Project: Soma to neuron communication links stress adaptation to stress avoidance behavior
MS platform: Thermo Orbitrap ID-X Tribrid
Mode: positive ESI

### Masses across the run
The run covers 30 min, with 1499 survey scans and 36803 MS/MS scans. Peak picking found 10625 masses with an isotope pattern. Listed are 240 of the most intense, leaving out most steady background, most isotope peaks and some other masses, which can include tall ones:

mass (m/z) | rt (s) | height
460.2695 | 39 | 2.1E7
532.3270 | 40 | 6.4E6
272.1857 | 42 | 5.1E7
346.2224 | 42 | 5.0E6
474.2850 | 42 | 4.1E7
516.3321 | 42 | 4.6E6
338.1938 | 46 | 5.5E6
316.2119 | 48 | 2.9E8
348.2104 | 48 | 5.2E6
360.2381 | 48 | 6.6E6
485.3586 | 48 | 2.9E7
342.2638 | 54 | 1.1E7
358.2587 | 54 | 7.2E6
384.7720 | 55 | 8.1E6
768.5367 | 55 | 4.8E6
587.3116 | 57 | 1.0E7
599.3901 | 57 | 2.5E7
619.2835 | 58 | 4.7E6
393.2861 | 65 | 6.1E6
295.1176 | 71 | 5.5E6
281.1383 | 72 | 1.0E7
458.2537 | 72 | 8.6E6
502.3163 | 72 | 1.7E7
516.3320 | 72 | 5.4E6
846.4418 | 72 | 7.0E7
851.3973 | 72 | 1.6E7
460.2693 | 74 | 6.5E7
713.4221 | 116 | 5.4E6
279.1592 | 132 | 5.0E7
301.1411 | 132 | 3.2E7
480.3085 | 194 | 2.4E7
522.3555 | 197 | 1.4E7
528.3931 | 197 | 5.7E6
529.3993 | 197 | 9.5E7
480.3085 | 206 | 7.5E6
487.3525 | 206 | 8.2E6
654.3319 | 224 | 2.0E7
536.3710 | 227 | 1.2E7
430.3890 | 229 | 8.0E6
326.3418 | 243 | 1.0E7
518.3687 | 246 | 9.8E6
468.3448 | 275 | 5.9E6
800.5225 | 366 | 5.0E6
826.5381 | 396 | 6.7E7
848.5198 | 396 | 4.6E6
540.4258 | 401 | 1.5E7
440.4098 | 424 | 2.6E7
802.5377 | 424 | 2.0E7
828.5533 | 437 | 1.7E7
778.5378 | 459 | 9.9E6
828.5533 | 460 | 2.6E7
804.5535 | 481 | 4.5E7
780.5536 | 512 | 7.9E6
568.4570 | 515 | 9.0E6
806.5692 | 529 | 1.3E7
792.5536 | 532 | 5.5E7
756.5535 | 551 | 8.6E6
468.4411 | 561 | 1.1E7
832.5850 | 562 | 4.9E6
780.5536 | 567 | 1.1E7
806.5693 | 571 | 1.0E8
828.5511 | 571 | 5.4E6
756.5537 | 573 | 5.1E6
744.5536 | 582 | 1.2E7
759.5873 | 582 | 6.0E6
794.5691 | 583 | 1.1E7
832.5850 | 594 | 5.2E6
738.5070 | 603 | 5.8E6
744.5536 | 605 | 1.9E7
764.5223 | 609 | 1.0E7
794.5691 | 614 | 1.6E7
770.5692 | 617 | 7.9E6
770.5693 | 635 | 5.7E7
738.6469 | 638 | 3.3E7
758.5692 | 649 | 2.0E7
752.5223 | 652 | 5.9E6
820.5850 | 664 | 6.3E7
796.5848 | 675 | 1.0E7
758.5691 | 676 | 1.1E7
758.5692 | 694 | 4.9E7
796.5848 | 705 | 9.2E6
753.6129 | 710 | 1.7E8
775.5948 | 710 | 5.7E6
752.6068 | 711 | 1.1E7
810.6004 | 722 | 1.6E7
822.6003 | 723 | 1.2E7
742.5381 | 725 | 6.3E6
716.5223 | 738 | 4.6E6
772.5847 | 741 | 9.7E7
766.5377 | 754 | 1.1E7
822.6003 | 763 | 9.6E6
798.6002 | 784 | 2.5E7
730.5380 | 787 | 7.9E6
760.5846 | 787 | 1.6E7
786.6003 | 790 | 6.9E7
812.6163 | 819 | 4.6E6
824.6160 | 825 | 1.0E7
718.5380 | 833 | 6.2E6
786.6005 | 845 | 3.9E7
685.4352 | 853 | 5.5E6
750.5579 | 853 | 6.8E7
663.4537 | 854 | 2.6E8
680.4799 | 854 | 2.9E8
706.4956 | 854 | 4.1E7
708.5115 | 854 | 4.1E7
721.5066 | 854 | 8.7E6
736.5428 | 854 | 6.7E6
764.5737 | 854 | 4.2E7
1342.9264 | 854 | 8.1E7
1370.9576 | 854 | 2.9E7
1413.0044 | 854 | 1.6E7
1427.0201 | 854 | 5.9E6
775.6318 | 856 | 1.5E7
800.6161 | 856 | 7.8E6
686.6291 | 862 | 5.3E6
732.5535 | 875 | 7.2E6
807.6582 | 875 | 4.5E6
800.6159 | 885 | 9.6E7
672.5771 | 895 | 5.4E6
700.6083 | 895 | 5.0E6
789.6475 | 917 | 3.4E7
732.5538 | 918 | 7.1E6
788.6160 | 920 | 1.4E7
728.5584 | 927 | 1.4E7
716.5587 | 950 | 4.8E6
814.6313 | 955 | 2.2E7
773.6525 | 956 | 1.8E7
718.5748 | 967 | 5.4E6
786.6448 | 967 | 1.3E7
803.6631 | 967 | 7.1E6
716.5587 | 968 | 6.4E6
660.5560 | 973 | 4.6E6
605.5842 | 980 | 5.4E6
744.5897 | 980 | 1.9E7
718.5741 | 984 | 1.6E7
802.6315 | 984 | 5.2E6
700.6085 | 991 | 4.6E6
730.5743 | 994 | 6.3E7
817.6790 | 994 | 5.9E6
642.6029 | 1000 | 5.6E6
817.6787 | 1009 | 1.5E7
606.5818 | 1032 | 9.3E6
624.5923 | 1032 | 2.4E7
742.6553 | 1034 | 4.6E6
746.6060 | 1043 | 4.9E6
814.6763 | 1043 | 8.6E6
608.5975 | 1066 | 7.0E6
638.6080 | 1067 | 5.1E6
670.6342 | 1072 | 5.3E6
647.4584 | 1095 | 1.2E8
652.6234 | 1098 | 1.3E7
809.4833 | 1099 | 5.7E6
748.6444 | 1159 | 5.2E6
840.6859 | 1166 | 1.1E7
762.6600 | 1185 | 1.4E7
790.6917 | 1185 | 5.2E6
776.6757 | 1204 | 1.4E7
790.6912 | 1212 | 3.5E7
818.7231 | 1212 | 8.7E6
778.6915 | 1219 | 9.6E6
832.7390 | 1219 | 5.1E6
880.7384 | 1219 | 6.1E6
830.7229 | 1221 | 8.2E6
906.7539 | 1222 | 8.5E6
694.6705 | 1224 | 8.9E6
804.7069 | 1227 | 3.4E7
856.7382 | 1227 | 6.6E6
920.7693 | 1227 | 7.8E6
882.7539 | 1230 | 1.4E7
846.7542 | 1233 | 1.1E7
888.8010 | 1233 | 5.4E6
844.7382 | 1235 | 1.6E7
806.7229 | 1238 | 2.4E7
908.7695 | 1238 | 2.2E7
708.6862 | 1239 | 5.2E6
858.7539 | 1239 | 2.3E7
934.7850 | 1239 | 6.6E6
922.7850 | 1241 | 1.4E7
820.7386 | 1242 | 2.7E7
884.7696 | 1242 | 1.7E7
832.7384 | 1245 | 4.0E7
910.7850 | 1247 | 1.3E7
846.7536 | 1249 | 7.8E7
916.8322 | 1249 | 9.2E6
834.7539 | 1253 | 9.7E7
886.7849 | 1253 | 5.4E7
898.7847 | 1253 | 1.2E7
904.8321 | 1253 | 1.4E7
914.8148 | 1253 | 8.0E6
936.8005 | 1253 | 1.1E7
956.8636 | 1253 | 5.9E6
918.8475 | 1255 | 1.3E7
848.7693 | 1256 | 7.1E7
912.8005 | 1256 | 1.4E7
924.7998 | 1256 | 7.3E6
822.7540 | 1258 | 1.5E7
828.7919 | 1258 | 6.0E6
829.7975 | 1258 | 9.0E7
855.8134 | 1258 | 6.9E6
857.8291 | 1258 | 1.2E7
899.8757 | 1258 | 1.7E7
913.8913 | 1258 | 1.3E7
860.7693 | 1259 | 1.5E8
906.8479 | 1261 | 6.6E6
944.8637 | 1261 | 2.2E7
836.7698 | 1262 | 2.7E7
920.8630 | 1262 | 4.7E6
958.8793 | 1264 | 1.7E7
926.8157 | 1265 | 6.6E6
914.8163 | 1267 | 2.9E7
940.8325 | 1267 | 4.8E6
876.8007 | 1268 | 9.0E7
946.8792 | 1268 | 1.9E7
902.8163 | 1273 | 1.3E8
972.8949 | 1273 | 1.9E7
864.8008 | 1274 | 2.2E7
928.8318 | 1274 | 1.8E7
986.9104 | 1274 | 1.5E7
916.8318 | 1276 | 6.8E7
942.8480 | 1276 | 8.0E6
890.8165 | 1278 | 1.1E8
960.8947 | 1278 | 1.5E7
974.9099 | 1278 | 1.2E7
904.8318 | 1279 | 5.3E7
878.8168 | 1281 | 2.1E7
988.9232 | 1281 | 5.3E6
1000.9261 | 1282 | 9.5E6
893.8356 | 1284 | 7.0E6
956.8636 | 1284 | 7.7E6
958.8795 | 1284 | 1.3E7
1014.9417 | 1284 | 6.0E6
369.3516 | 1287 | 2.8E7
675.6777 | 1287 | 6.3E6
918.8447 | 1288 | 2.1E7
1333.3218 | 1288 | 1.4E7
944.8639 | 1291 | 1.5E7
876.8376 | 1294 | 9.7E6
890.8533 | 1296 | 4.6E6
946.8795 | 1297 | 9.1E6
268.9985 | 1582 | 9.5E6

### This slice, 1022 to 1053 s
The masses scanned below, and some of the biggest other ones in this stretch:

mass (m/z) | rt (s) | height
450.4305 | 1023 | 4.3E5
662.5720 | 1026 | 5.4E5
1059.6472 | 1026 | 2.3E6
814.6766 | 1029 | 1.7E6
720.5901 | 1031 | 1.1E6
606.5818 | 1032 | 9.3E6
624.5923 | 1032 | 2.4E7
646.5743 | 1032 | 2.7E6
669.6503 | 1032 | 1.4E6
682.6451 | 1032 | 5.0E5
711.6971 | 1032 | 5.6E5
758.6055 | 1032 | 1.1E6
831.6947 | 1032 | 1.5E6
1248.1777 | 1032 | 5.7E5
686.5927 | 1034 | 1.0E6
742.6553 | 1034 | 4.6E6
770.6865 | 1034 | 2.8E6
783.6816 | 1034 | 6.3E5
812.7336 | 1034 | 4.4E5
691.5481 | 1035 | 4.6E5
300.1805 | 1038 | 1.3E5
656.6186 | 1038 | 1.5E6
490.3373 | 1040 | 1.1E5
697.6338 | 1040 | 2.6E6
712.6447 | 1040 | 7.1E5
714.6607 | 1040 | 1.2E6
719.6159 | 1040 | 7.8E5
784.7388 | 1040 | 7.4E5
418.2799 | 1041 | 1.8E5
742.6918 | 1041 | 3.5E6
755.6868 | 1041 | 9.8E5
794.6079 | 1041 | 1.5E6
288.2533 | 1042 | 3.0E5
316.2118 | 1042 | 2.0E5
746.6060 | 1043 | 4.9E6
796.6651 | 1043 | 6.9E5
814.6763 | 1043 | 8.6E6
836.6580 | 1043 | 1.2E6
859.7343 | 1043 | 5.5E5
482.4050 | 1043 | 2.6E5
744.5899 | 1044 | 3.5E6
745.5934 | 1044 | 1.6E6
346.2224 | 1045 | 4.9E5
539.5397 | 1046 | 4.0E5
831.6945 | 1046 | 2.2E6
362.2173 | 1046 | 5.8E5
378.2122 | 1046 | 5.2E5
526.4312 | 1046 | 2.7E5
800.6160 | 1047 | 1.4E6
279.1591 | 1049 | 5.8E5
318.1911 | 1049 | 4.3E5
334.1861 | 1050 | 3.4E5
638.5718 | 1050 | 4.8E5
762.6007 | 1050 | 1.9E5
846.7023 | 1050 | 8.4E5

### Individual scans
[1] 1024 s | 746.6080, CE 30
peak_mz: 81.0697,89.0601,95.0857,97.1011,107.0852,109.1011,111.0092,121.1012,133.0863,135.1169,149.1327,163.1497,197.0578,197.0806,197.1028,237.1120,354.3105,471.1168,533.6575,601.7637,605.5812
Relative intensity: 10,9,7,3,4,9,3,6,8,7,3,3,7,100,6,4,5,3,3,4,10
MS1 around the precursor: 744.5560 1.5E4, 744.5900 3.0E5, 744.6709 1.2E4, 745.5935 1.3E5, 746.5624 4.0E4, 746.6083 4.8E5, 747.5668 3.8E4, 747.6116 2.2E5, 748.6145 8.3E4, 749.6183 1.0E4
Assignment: [M+NH4]+ of C49H76O4, probably ubiquinol-8, COc1c(O)c(C)c(CC=C(C)CCC=C(C)CCC=C(C)CCC=C(C)CCC=C(C)CCC=C(C)CCC=C(C)CCC=C(C)C)c(O)c1OC.
Candidates for C49H76O4 [M+NH4]+, with the chance of each: ubiquinol-8, COc1c(O)c(C)c(CC=C(C)CCC=C(C)CCC=C(C)CCC=C(C)CCC=C(C)CCC=C(C)CCC=C(C)CCC=C(C)C)c(O)c1OC (71%); other (29%)
Peak assignments: 197.0806 C10H13O4+; 135.1169 C10H15+; 121.1012 C9H13+; 109.1011 C8H13+; 107.0852 C8H11+; 95.0857 C7H11+; 81.0697 C6H9+

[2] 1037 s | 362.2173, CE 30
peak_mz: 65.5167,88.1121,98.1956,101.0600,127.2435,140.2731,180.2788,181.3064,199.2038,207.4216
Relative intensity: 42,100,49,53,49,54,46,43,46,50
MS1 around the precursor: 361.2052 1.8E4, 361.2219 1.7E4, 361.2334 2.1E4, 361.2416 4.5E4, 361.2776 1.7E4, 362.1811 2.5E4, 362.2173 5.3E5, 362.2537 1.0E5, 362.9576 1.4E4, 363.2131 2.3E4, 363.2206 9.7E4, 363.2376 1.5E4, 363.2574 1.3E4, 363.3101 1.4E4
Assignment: Ion formula C17H32NO7+; adduct and structure open. A better scan would help confirm this. Some main peaks are unassigned, so the spectrum may be mixed.

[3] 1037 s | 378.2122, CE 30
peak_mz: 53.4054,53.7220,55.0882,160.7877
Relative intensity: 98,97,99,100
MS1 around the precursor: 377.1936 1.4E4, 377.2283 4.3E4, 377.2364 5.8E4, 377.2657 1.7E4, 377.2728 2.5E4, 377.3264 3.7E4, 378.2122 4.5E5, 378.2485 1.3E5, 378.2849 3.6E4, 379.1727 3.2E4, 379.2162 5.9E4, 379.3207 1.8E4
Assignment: Tentative composition C17H32NO8+. A better scan would help confirm this. Some main peaks are unassigned, so the spectrum may be mixed.

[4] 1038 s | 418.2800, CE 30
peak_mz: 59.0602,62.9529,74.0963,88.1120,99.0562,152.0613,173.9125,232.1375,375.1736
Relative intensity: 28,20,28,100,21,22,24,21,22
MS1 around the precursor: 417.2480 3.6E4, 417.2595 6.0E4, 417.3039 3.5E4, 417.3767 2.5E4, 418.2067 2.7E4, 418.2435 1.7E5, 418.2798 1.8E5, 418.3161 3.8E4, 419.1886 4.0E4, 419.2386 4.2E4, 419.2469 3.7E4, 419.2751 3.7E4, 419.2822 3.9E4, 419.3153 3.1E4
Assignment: Fragments with one fitting formula: 88.1120 C5H14N+, 74.0963 C4H12N+, 59.0602 C2H7N2+. The spectrum may be mixed.

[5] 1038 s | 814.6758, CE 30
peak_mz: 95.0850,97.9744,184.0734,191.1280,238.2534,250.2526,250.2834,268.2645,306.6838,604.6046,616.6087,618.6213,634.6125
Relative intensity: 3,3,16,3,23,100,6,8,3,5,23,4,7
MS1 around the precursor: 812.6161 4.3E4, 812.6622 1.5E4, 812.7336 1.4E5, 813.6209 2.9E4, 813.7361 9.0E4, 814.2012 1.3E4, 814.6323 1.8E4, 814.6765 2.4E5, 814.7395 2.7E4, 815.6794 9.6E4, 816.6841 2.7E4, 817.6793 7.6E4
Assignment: [M+H]+ of HexCer 41:1;O3, C47H91NO9.
Peak assignments: 634.6125 C41H80NO3+; 250.2526 C17H32N+; 238.2534 C16H32N+

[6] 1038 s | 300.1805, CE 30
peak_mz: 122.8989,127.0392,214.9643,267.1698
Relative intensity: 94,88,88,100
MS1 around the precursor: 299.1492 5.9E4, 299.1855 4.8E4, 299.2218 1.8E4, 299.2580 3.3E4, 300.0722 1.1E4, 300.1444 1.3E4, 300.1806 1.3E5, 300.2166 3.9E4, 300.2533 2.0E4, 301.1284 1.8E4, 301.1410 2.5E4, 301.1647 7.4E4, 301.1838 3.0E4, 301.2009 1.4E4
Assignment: Tentative composition C15H26NO5+. Another ion of the same compound would help confirm this. Some main peaks are unassigned, so the spectrum may be mixed.

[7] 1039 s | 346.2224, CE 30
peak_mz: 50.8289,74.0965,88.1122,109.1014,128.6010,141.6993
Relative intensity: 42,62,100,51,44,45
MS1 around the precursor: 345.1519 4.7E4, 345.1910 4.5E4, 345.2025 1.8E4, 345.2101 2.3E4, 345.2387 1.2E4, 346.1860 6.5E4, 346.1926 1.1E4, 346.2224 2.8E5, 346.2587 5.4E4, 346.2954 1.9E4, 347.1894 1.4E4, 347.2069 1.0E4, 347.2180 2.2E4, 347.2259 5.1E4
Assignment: Tentative composition C17H32NO6+.
Peak assignments: 109.1014 C8H13+; 88.1122 C5H14N+; 74.0965 C4H12N+

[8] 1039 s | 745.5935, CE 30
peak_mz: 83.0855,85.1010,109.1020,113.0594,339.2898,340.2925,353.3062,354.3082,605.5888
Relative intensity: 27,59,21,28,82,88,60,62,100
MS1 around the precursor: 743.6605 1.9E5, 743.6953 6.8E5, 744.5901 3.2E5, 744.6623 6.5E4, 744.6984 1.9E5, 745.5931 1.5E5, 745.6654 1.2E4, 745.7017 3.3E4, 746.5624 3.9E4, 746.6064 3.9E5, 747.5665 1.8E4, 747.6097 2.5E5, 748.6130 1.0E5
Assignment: Ion formula C42H83NO7P+; adduct and structure open. Class: Glycerophospholipids. What was isolated is the M+1 isotope of that ion.

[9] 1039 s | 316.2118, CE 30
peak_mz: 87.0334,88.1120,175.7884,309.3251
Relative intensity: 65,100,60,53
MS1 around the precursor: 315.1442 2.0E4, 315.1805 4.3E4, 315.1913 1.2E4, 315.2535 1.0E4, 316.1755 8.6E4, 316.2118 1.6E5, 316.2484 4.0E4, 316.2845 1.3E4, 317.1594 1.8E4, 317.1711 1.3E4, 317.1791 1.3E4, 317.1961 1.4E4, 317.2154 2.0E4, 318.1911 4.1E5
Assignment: Tentative composition C16H30NO5+. Some main peaks are unassigned, so the spectrum may be mixed.

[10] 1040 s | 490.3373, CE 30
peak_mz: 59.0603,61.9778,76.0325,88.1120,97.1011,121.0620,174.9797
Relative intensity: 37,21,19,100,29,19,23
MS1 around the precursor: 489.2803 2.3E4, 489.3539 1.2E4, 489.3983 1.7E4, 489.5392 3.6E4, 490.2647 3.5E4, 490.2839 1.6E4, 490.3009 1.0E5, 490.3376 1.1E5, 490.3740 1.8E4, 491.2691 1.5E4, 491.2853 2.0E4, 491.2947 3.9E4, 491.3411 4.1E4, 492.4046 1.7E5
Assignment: Fragments with one fitting formula: 97.1011 C7H13+, 88.1120 C5H14N+, 59.0603 C2H7N2+. The spectrum may be mixed.

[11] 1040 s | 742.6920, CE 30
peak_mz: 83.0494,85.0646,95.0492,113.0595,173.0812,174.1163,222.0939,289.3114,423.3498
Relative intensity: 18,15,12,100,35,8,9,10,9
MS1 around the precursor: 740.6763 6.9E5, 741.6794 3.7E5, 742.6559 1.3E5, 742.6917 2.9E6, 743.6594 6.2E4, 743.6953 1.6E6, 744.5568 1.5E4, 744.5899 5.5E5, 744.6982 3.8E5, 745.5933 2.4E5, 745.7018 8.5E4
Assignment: Fragments with one fitting formula: 113.0595 C6H9O2+, 95.0492 C6H7O+, 85.0646 C5H9O+, 83.0494 C5H7O+.

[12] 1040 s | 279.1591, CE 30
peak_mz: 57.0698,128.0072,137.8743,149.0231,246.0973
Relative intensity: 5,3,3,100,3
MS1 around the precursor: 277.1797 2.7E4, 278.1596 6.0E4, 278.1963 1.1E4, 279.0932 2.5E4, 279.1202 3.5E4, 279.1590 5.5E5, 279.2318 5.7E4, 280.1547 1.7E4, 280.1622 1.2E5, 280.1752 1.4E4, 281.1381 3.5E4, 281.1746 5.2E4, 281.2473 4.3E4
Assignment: C16H23O4+; most likely C16H22O4 as [M+H]+. No structure assigned. Class: Benzene and substituted derivatives.
Peak assignments: 149.0231 C8H5O3+; 57.0698 C4H9+

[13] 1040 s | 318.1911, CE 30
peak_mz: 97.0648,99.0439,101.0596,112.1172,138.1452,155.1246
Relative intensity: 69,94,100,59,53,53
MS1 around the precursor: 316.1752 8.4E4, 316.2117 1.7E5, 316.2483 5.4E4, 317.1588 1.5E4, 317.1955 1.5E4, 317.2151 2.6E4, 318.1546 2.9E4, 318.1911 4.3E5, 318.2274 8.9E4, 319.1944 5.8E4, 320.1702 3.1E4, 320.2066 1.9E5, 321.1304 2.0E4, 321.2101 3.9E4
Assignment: Tentative composition C15H28NO6+. A better scan would help confirm this.
Peak assignments: 101.0596 C5H9O2+; 99.0439 C5H7O2+; 97.0648 C6H9O+

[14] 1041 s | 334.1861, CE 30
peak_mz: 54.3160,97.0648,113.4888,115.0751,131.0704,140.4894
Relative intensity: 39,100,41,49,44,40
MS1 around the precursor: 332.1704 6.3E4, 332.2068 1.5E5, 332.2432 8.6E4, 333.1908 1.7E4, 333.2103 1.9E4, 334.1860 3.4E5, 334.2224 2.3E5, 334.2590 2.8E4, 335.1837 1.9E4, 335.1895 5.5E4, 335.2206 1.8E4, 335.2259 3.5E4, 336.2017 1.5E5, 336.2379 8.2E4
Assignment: Tentative composition C15H28NO7+.
Peak assignments: 131.0704 C6H11O3+; 115.0751 C6H11O2+; 97.0648 C6H9O+

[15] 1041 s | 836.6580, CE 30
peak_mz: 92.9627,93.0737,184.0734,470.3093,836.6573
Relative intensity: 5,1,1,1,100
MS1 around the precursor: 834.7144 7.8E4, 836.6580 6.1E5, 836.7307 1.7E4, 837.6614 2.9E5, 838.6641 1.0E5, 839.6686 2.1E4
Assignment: Elutes with scan 5, and the two masses fit one molecule, C47H91NO9, as [M+H]+ there and [M+Na]+ here. So this ion is probably C47H91NNaO9+.

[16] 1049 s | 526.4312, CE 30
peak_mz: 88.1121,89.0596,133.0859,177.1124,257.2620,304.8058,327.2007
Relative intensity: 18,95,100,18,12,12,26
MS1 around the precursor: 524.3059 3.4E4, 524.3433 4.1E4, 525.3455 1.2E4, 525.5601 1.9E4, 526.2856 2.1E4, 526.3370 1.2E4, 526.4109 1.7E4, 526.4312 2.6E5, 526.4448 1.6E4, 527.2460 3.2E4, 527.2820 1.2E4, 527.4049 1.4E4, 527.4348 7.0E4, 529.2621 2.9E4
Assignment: C27H60NO8+; most likely C27H56O8 as [M+NH4]+. No structure assigned. Class: Organooxygen compounds.
Candidates for C27H56O8 [M+NH4]+, with the chance of each: CCCCCCCCCCCCCOCCOCCOCCOCCOCCOCCOCCO (19%); CCCCCCCCCCCC(C)OCCOCCOCCOCCOCCOCCOCCO (in silico) (10%); other (71%)
Peak assignments: 327.2007 C14H31O8+

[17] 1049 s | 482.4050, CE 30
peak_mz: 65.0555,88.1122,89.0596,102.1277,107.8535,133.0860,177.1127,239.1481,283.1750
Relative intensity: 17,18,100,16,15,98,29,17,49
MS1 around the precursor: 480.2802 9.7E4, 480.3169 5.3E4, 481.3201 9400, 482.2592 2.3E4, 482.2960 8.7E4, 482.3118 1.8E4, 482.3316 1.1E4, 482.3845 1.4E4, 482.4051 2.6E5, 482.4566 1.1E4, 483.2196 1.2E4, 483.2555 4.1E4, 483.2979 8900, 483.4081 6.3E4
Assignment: C25H56NO7+; most likely C25H52O7 as [M+NH4]+. No structure assigned. Class: Organooxygen compounds.
Candidates for C25H52O7 [M+NH4]+, with the chance of each: CCCCCCCCCCCCCOCCOCCOCCOCCOCCOCCO (28%); CCCCCCCCCCCC(C)OCCOCCOCCOCCOCCOCCO (in silico) (6%); other (66%)
Peak assignments: 283.1750 C12H27O7+; 239.1481 C10H23O6+

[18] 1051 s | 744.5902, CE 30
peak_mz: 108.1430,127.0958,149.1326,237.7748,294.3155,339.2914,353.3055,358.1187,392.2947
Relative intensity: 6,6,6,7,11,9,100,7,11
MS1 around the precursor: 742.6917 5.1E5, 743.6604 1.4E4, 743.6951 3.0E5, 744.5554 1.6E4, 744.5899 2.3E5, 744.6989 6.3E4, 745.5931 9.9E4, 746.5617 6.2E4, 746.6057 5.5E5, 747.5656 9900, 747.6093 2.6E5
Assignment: C42H83NO7P+; most likely C42H82NO7P as [M+H]+. No structure assigned. Class: Glycerophospholipids.
Peak assignments: 392.2947 C27H38NO+; 353.3055 C22H41O3+; 294.3155 C20H40N+; 149.1326 C11H17+

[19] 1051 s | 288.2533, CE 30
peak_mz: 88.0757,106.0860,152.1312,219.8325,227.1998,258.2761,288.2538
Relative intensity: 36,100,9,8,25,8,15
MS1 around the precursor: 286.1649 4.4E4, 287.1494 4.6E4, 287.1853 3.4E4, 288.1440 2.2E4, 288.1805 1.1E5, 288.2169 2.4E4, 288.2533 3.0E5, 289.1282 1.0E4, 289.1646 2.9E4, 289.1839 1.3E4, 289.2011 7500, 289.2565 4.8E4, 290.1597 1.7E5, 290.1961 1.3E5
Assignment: Lauryl diethanolamide, CCCCCCCCCCCC(=O)N(CCO)CCO or a close isomer (C16H33NO3, [M+H]+). Class: Fatty Acyls.
Candidates for C16H33NO3 [M+H]+, with the chance of each: Lauryl diethanolamide, CCCCCCCCCCCC(=O)N(CCO)CCO (16%); other (84%)
Peak assignments: 288.2538 precursor; 227.1998 C14H27O2+ (C2H7NO lost); 106.0860 C4H12NO2+; 88.0757 C4H10NO+

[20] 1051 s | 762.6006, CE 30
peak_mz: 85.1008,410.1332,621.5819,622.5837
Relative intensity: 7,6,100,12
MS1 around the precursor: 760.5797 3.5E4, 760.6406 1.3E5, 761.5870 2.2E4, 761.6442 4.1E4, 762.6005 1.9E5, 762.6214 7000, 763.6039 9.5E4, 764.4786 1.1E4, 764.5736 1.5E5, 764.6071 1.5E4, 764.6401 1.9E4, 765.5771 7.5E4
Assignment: Ion formula C42H85NO8P+; adduct and structure open. Class: Glycerophospholipids.
Peak assignments: 621.5819 C40H77O4+; 85.1008 C6H13+

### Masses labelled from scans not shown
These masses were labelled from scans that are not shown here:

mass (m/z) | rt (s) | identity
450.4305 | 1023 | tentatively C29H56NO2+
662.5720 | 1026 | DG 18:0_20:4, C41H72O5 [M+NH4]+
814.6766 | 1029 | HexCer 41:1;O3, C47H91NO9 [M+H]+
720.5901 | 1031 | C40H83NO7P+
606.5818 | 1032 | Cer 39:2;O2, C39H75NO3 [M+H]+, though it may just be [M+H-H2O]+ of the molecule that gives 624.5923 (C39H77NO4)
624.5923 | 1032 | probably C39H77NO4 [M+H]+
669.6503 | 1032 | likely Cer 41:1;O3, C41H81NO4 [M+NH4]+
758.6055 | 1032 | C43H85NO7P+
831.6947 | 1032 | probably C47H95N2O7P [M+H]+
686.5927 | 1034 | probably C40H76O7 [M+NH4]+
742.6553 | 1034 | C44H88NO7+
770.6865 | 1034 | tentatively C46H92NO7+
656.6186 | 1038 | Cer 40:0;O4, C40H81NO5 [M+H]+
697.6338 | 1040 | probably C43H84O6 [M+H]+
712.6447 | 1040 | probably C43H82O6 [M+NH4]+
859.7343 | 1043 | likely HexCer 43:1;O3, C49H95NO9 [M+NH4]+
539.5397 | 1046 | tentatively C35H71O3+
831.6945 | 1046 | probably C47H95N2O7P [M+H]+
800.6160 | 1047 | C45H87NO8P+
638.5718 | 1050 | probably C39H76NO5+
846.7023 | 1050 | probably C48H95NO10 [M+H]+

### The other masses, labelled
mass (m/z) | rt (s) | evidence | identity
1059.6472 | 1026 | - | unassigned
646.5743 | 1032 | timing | probably [M+Na]+ of the molecule that gives 624.5923 (C39H77NO4)
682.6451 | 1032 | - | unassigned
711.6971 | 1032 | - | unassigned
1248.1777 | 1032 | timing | probably [2M+H]+ of the molecule that gives 624.5923 (C39H77NO4)
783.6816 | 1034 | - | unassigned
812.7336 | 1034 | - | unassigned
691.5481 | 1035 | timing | probably [M+Na]+ of the molecule that gives 686.5927 (C40H76O7)
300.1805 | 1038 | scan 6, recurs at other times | tentatively C15H26NO5+ (the spectrum may be mixed) (perhaps background, or a peak's tail)
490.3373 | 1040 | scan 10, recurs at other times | unassigned (perhaps background, or a peak's tail)
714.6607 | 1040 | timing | probably [M+NH4]+ of the molecule that gives 697.6338 (C43H84O6)
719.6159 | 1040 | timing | probably [M+Na]+ of the molecule that gives 697.6338 (C43H84O6)
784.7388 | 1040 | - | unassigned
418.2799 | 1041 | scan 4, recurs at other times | unassigned (perhaps background, or a peak's tail)
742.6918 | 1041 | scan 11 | unassigned
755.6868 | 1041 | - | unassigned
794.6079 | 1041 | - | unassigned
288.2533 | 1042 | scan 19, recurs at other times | Lauryl diethanolamide or an isomer, C16H33NO3 [M+H]+, usually a lab contaminant (perhaps background, or a peak's tail)
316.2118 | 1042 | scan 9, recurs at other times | tentatively C16H30NO5+ (the spectrum may be mixed) (perhaps background, or a peak's tail)
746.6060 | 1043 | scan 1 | likely ubiquinol-8, C49H76O4 [M+NH4]+
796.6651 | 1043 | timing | probably [M+H-H2O]+ of the molecule that gives 814.6763 (HexCer 41:1;O3)
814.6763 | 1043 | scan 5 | HexCer 41:1;O3, C47H91NO9 [M+H]+
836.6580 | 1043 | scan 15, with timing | probably [M+Na]+ of the molecule that gives 814.6763 (HexCer 41:1;O3)
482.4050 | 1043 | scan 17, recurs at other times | probably C25H52O7 [M+NH4]+ (perhaps background, or a peak's tail)
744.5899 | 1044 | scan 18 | probably C42H82NO7P [M+H]+
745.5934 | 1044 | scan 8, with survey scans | probably an isotope peak of 744.5899
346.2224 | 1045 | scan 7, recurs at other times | tentatively C17H32NO6+ (perhaps background, or a peak's tail)
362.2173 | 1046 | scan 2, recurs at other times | probably C17H32NO7+ (the spectrum may be mixed) (perhaps background, or a peak's tail)
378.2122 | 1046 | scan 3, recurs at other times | tentatively C17H32NO8+ (the spectrum may be mixed) (perhaps background, or a peak's tail)
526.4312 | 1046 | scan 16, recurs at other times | probably C27H56O8 [M+NH4]+ (perhaps background, or a peak's tail)
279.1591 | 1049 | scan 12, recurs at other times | probably C16H22O4 [M+H]+ (perhaps background, or a peak's tail)
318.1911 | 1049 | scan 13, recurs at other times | tentatively C15H28NO6+ (perhaps background, or a peak's tail)
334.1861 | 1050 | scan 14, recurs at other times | tentatively C15H28NO7+ (perhaps background, or a peak's tail)
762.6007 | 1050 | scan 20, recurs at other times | C42H85NO8P+ (perhaps background, or a peak's tail)

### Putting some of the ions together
- At 1032 s, 3 masses probably come from one molecule, C39H77NO4: 624.5923 [M+H]+, 646.5743 [M+Na]+ and 1248.1777 [2M+H]+.
- At 1034 s, 2 masses probably come from one molecule, C40H76O7: 686.5927 [M+NH4]+ and 691.5481 [M+Na]+.
- At 1040 s, 3 masses probably come from one molecule, C43H84O6: 697.6338 [M+H]+, 719.6159 [M+Na]+ and 714.6607 [M+NH4]+.
- At 1043 s, 3 masses probably come from one molecule, HexCer 41:1;O3 (C47H91NO9): 814.6763 [M+H]+, 836.6580 [M+Na]+ and 796.6651 [M+H-H2O]+.